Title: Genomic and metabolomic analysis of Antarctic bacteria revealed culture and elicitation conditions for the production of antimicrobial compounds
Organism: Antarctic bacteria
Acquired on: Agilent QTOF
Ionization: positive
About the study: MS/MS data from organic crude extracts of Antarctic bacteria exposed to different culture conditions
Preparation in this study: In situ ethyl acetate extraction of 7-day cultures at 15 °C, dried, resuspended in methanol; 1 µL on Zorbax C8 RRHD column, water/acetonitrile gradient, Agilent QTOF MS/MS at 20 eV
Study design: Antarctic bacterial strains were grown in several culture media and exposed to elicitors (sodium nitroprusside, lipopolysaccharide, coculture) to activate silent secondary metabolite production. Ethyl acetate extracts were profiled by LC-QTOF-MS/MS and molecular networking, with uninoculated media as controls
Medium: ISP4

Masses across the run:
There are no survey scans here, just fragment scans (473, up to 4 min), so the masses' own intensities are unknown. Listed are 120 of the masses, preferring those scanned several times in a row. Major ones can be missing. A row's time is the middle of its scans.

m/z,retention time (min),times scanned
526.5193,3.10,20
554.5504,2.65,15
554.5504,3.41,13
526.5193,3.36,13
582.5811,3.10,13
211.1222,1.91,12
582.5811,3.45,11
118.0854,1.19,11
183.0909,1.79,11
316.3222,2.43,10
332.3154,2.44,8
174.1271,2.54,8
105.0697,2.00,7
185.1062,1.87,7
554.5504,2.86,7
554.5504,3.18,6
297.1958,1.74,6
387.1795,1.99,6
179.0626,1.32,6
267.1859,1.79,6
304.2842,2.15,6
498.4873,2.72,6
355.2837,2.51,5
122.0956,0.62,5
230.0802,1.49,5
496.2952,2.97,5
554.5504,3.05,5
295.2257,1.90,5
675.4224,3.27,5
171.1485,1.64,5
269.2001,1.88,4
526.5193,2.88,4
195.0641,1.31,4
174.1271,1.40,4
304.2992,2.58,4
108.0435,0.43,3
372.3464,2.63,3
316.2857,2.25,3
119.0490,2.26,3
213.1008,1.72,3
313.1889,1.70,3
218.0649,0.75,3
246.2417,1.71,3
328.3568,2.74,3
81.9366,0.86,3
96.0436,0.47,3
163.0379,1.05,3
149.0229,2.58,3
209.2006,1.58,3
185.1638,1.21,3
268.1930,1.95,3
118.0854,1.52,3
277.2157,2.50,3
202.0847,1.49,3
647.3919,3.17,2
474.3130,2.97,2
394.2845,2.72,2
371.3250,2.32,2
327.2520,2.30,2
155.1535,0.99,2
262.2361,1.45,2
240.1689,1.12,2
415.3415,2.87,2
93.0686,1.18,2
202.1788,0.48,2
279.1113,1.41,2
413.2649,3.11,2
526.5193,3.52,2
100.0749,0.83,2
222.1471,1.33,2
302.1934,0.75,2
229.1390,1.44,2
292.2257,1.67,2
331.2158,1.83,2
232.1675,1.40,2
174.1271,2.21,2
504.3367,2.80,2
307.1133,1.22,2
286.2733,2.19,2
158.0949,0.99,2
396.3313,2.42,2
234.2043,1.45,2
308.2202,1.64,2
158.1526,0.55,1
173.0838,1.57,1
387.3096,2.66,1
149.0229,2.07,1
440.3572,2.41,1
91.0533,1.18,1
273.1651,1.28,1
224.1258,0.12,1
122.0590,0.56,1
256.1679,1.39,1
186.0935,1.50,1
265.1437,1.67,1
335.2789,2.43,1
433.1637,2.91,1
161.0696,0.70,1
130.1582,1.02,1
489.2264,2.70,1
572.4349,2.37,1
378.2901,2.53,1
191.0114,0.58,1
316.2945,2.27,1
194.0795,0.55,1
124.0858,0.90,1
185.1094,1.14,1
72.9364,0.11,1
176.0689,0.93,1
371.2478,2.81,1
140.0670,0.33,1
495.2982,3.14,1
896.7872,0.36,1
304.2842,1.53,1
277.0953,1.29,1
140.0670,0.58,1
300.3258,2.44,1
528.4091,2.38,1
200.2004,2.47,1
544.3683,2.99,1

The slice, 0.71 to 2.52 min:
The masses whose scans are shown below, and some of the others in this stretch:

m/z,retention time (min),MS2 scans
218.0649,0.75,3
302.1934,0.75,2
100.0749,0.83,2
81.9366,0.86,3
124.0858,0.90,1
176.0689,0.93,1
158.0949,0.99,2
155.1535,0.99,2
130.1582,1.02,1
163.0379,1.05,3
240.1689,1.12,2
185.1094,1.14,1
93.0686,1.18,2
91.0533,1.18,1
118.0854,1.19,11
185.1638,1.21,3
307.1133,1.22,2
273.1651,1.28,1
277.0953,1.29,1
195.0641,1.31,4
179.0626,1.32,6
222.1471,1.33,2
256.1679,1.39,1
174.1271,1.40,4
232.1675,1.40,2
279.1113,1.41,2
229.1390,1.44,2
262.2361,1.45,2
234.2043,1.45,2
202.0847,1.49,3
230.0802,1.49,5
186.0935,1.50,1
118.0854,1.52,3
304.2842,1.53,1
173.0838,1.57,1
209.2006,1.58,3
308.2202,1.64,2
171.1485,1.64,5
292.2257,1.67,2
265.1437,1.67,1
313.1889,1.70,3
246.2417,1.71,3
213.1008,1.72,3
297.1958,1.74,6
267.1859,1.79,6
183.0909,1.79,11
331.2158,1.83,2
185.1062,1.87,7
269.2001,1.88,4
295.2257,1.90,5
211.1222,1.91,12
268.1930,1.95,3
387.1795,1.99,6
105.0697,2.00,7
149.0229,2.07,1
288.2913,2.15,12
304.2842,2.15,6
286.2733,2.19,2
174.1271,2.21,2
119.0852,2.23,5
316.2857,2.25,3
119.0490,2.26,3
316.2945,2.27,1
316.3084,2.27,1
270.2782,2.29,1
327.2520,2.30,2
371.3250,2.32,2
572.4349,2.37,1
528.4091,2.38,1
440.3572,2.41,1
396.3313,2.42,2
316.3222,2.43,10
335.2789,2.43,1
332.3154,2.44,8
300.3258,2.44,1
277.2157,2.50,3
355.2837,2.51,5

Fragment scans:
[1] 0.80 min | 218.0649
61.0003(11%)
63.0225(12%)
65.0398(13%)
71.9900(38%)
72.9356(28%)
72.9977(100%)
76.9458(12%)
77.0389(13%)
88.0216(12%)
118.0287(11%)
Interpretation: Small ions: 77.0389 C6H5+, 65.0398 C5H5+. Ranked ion formulas (unconfirmed): C9H16NOS2+ 0.13.

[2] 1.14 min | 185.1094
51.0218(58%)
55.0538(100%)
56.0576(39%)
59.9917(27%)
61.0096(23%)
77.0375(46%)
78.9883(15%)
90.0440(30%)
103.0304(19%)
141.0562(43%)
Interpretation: Small ions: 55.0538 C4H7+. Ranked ion formulas (unconfirmed): C9H17N2S+ 0.10.

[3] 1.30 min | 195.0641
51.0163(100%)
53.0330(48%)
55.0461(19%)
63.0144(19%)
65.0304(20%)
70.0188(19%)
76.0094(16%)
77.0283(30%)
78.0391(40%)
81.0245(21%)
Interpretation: Best ion formula, uncertain: C10H11O4+. This scan alone may not settle the call. Much of the strong signal is not assigned to this ion.

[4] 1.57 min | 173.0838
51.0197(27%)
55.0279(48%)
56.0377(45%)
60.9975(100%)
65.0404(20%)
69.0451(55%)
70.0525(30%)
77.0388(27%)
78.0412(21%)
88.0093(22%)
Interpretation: Small ions: 69.0451 C3H5N2+, 55.0279 C2H3N2+.

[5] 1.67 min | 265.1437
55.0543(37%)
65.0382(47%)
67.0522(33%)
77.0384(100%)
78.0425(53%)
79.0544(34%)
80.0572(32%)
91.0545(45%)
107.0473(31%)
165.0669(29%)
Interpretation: Best ion formula, uncertain: C15H21O4+.
Peak formulas, by exact mass:
107.0473 C7H7O+
91.0545 C7H7+
79.0544 C6H7+
77.0384 C6H5+
65.0382 C5H5+
55.0543 C4H7+

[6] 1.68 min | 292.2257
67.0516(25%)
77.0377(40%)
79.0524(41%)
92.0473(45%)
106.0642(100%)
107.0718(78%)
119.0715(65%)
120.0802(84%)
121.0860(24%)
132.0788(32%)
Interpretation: Ranked ion formulas (unconfirmed): C18H30NO2+ 0.78. If right, neutral C18H29NO2, [M+H]+. If C18H30NO2+: peaks explained: 132.0788 C9H10N+, 120.0802 C8H10N+, 106.0642 C7H8N+, 79.0524 C6H7+, 77.0377 C6H5+. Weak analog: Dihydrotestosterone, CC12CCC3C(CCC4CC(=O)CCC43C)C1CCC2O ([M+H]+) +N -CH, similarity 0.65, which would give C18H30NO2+.

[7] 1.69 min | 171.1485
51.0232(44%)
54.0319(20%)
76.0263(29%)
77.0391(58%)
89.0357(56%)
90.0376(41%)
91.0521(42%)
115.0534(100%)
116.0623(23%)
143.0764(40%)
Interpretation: Best ion formula, uncertain: C9H19N2O+. This scan alone may not settle the call. Much of the strong signal is not assigned to this ion.

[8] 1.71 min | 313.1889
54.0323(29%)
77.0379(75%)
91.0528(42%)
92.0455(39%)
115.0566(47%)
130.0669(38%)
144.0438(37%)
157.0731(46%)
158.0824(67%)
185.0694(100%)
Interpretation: Best ion formula, uncertain: C19H25N2O2+.
Peak formulas, by exact mass:
185.0694 C11H9N2O+
144.0438 C9H6NO+
91.0528 C7H7+
77.0379 C6H5+
54.0323 C3H4N+

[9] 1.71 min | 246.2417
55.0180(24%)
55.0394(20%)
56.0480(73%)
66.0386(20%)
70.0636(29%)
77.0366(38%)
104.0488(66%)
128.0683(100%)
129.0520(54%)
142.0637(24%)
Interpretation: Best ion formula, uncertain: C14H32NO2+. Much of the strong signal is not assigned to this ion.

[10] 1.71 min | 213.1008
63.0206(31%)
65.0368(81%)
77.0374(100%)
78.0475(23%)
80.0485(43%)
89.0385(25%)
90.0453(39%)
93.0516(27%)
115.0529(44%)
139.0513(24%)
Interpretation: Ion C13H13N2O+, likely [M+H]+ of C13H12N2O; structure open.
Structure candidates for C13H12N2O [M+H]+, most likely first:
0.10 (4-phenyldiazenylphenyl)methanol, OCc1ccc(N=Nc2ccccc2)cc1
0.10 2-methyl-4-phenyldiazenylphenol, Cc1cc(N=Nc2ccccc2)ccc1O
0.80 none of these
Peak formulas, by exact mass:
115.0529 C9H7+ (C4H6N2O lost)
89.0385 C7H5+
80.0485 C5H6N+
77.0374 C6H5+
65.0368 C5H5+

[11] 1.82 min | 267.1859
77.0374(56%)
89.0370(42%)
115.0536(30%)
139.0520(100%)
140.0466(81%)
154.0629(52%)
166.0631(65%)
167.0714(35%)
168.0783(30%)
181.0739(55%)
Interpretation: Probably not a sample metabolite as such: calcium adduct ion, CaC14H29NO+.

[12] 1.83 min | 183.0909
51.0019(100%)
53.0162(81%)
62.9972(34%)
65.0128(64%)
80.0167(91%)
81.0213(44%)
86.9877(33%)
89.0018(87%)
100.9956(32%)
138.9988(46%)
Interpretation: Composition C12H11N2+; not identified further. This scan alone may not settle the call. Much of the strong signal is not assigned to this ion.

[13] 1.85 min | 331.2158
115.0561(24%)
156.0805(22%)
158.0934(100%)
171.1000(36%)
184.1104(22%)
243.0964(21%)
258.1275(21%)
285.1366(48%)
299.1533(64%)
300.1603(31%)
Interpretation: Best ion formula, uncertain: C23H27N2+. Much of the strong signal is not assigned to this ion.

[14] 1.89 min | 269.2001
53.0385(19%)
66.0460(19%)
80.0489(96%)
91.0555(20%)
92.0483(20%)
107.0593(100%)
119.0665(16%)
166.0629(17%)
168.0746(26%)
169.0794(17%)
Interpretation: Likely 6PPD, CC(C)CC(C)Nc1ccc(Nc2ccccc2)cc1 (C18H24N2, [M+H]+).
Structure candidates for C18H24N2 [M+H]+, most likely first:
0.86 6PPD, CC(C)CC(C)Nc1ccc(Nc2ccccc2)cc1
0.04 4-N-hexan-2-yl-1-N-phenylbenzene-1,4-diamine, CCCCC(C)Nc1ccc(Nc2ccccc2)cc1
0.10 none of these
Peak formulas, by exact mass:
107.0593 C6H7N2+
92.0483 C6H6N+
91.0555 C7H7+
80.0489 C5H6N+
53.0385 C4H5+

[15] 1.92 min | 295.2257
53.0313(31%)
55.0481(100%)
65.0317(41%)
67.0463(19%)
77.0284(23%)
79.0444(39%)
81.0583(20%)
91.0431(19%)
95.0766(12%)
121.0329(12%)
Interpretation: Composition C18H31O3+; not identified further. This scan alone may not settle the call. Much of the strong signal is not assigned to this ion.

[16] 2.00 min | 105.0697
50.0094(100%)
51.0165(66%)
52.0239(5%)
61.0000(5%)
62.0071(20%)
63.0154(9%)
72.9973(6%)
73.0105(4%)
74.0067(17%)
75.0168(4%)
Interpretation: Composition C8H9+; not identified further. Much of the strong signal is not assigned to this ion.

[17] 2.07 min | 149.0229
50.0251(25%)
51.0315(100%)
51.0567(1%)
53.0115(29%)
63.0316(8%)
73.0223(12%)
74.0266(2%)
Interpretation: Best ion formula, uncertain: C8H5O3+. Much of the strong signal is not assigned to this ion.

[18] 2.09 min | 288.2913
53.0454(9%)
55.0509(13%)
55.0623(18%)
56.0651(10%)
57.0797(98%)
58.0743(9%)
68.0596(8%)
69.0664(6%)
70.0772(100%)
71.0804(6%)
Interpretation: Composition C17H38NO2+; not identified further. This scan alone may not settle the call. Much of the strong signal is not assigned to this ion.

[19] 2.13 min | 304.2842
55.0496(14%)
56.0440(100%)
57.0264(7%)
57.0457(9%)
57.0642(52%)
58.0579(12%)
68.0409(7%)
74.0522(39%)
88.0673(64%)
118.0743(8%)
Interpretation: Best ion formula, uncertain: C17H38NO3+. This ion alone may not settle the call. Much of the strong signal is not assigned to this ion.

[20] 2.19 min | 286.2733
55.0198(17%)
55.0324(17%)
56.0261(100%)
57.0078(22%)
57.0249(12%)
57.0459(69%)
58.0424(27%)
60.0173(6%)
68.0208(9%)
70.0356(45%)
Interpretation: Best ion formula, uncertain: C17H36NO2+. This scan alone may not settle the call. Much of the strong signal is not assigned to this ion.

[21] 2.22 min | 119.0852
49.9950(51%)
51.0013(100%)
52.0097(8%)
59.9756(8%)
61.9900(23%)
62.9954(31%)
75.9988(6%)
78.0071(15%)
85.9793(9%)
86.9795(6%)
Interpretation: Composition C9H11+; not identified further. This scan alone may not settle the call. Much of the strong signal is not assigned to this ion.

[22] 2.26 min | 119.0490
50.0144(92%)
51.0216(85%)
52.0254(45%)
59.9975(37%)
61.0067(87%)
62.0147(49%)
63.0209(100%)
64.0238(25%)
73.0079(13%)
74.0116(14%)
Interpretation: Ion C8H7O+, likely [M+H]+ of C8H6O; structure open.
Peak formulas, by exact mass:
51.0216 C4H3+ (C4H4O lost)

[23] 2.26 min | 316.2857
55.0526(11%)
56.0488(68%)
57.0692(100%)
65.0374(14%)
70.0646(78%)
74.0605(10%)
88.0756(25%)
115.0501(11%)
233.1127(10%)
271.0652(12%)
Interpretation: Best ion formula, uncertain: C18H38NO3+.
Structure candidates for C18H37NO3 [M+H]+, most likely first:
0.13 CCCCCCCCCCCCCCNC(C(=O)O)C(C)O
0.08 2-[2-hydroxyethyl(tetradecyl)amino]acetic acid, CCCCCCCCCCCCCCN(CCO)CC(=O)O
0.79 none of these
Peak formulas, by exact mass:
88.0756 C4H10NO+
74.0605 C3H8NO+
70.0646 C4H8N+
65.0374 C5H5+
57.0692 C4H9+
56.0488 C3H6N+
55.0526 C4H7+

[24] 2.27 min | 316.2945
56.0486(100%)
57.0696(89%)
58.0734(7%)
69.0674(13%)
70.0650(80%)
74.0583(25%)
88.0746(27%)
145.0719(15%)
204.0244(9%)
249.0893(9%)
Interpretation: Small ions: 88.0746 C4H10NO+, 74.0583 C3H8NO+, 70.0650 C4H8N+, 57.0696 C4H9+, 56.0486 C3H6N+. Ranked ion formulas (unconfirmed): C17H38N3O2+ 0.25.

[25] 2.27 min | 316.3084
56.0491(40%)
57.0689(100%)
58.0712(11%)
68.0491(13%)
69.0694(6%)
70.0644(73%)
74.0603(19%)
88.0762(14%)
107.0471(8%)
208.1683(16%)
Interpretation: Small ions: 88.0762 C4H10NO+, 74.0603 C3H8NO+, 70.0644 C4H8N+, 69.0694 C5H9+, 57.0689 C4H9+, 56.0491 C3H6N+.

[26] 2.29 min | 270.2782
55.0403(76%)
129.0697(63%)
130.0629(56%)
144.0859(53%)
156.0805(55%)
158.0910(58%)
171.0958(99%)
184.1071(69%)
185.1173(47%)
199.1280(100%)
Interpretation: Best ion formula, uncertain: C17H36NO+. This scan alone may not settle the call. Much of the strong signal is not assigned to this ion.

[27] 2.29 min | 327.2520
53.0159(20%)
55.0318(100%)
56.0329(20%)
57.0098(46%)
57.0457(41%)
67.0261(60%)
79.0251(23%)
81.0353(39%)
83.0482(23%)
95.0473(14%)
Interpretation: Best ion formula, uncertain: C19H35O4+. This scan alone may not settle the call. Much of the strong signal is not assigned to this ion.

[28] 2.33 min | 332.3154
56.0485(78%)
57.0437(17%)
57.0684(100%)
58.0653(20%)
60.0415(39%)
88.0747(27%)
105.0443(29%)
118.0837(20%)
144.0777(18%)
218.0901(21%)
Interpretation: Composition C19H42NO3+; not identified further. This scan alone may not settle the call.

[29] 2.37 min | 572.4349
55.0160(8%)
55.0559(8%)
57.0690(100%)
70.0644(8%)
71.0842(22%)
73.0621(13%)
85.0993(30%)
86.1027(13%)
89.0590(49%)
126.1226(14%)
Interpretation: Tentatively CCCCCCCCCCOCCOCCOCCOCCOCCOCCOCCOCCOCCO or a related isomer (C28H58O10, [M+NH4]+). Likely class: Organooxygen compounds.
Peak formulas, by exact mass:
89.0590 C4H9O2+
85.0993 C6H13+
71.0842 C5H11+
57.0690 C4H9+

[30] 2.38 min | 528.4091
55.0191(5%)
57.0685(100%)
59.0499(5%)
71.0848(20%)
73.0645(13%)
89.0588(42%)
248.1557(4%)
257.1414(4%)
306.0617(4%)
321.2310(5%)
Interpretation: Tentatively CCCCCCCCCCOCCOCCOCCOCCOCCOCCOCCOCCO or a related isomer (C26H54O9, [M+NH4]+).
Peak formulas, by exact mass:
89.0588 C4H9O2+
73.0645 C4H9O+
71.0848 C5H11+
59.0499 C3H7O+
57.0685 C4H9+
55.0191 C3H3O+

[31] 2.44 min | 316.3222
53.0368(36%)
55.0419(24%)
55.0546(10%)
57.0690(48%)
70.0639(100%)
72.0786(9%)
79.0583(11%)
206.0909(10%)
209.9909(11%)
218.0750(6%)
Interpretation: Best ion formula, uncertain: C19H42NO2+.
Peak formulas, by exact mass:
70.0639 C4H8N+
57.0690 C4H9+
55.0546 C4H7+
53.0368 C4H5+

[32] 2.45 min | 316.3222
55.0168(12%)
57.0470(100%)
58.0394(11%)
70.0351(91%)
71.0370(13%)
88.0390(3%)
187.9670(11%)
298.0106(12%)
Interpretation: Composition C19H42NO2+; not identified further. This scan alone may not settle the call. Much of the strong signal is not assigned to this ion.

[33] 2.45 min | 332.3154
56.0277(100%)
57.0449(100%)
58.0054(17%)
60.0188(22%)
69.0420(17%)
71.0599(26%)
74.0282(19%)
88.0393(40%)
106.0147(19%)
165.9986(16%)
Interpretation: Composition C19H42NO3+; not identified further. This scan alone may not settle the call. Much of the strong signal is not assigned to this ion.

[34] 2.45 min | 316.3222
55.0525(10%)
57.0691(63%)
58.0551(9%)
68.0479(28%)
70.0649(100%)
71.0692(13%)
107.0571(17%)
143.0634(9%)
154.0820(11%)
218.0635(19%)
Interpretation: Tentatively 2-[2-hydroxyethyl(pentadecyl)amino]ethanol, CCCCCCCCCCCCCCCN(CCO)CCO or a related isomer (C19H41NO2, [M+H]+).
Peak formulas, by exact mass:
70.0649 C4H8N+
68.0479 C4H6N+
57.0691 C4H9+
55.0525 C4H7+

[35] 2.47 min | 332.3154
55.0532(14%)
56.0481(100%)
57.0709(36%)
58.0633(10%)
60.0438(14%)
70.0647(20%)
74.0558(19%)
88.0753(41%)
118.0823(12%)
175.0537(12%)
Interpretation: Best ion formula, uncertain: C19H42NO3+.
Peak formulas, by exact mass:
88.0753 C4H10NO+
70.0647 C4H8N+
60.0438 C2H6NO+
58.0633 C3H8N+
57.0709 C4H9+
56.0481 C3H6N+
55.0532 C4H7+

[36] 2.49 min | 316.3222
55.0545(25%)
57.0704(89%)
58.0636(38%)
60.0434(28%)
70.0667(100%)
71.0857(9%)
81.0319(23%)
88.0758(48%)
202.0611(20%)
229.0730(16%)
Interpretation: Composition C19H42NO2+; not identified further.
Peak formulas, by exact mass:
71.0857 C5H11+
57.0704 C4H9+
55.0545 C4H7+

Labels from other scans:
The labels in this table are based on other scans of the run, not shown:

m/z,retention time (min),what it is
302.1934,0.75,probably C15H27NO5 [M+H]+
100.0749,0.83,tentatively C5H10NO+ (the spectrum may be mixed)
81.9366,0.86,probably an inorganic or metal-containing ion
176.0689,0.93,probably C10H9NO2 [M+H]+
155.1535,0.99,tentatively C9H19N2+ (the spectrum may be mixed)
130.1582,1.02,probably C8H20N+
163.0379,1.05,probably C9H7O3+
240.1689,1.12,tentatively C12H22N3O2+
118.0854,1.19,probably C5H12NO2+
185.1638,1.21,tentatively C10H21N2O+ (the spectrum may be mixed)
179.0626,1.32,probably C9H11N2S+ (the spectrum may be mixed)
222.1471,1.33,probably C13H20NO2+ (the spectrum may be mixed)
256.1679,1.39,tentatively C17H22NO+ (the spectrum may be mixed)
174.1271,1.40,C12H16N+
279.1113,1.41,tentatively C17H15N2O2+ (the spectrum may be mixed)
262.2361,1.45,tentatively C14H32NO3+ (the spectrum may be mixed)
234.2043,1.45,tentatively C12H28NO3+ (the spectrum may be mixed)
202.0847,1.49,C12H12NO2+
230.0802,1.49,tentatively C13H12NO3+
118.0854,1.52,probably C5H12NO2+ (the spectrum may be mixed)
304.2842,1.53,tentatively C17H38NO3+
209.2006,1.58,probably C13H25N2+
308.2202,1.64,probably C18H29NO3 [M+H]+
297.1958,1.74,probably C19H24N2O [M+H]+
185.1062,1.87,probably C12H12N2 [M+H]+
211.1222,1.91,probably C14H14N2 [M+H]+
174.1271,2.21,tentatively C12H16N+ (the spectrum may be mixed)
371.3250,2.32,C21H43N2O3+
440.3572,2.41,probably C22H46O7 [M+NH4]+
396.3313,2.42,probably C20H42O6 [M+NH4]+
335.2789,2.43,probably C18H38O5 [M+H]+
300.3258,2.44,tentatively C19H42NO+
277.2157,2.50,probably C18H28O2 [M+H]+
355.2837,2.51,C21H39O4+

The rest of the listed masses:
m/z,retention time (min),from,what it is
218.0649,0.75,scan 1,not assigned
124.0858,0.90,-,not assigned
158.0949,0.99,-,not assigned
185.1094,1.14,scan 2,not assigned
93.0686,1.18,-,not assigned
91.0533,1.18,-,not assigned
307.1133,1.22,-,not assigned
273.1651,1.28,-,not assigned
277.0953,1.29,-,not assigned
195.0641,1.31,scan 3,tentatively C10H11O4+ (the spectrum may be mixed)
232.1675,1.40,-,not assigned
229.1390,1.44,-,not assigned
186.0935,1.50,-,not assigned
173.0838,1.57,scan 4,not assigned
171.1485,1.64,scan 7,tentatively C9H19N2O+ (the spectrum may be mixed)
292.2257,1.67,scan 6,not assigned
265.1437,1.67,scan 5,tentatively C15H21O4+
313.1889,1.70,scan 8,tentatively C19H25N2O2+
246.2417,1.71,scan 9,tentatively C14H32NO2+ (the spectrum may be mixed)
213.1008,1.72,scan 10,probably C13H12N2O [M+H]+
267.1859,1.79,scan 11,probably a calcium adduct ion
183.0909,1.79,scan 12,probably C12H11N2+ (the spectrum may be mixed)
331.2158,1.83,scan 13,tentatively C23H27N2+ (the spectrum may be mixed)
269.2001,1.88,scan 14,"likely 6PPD, C18H24N2 [M+H]+, usually a lab contaminant"
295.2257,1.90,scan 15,probably C18H31O3+ (the spectrum may be mixed)
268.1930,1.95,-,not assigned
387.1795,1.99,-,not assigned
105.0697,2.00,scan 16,probably C8H9+ (the spectrum may be mixed)
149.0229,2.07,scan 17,tentatively C8H5O3+ (the spectrum may be mixed)
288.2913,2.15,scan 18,probably C17H38NO2+ (the spectrum may be mixed)
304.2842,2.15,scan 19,tentatively C17H38NO3+ (the spectrum may be mixed)
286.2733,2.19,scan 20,tentatively C17H36NO2+ (the spectrum may be mixed)
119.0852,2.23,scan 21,probably C9H11+ (the spectrum may be mixed)
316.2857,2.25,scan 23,tentatively C18H38NO3+
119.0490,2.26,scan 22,probably C8H6O [M+H]+
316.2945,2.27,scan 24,not assigned
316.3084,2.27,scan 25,not assigned
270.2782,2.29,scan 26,tentatively C17H36NO+ (the spectrum may be mixed)
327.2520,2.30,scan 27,tentatively C19H35O4+ (the spectrum may be mixed)
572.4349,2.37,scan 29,"tentatively CCCCCCCCCCOCCOCCOCCOCCOCCOCCOCCOCCOCCO or an isomer, C28H58O10 [M+NH4]+, usually a lab contaminant"
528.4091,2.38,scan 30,"tentatively CCCCCCCCCCOCCOCCOCCOCCOCCOCCOCCOCCO or an isomer, C26H54O9 [M+NH4]+, usually a lab contaminant"
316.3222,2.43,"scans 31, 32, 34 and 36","tentatively 2-[2-hydroxyethyl(pentadecyl)amino]ethanol or an isomer, C19H41NO2 [M+H]+, usually a lab contaminant"
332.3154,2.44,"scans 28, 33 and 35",probably C19H42NO3+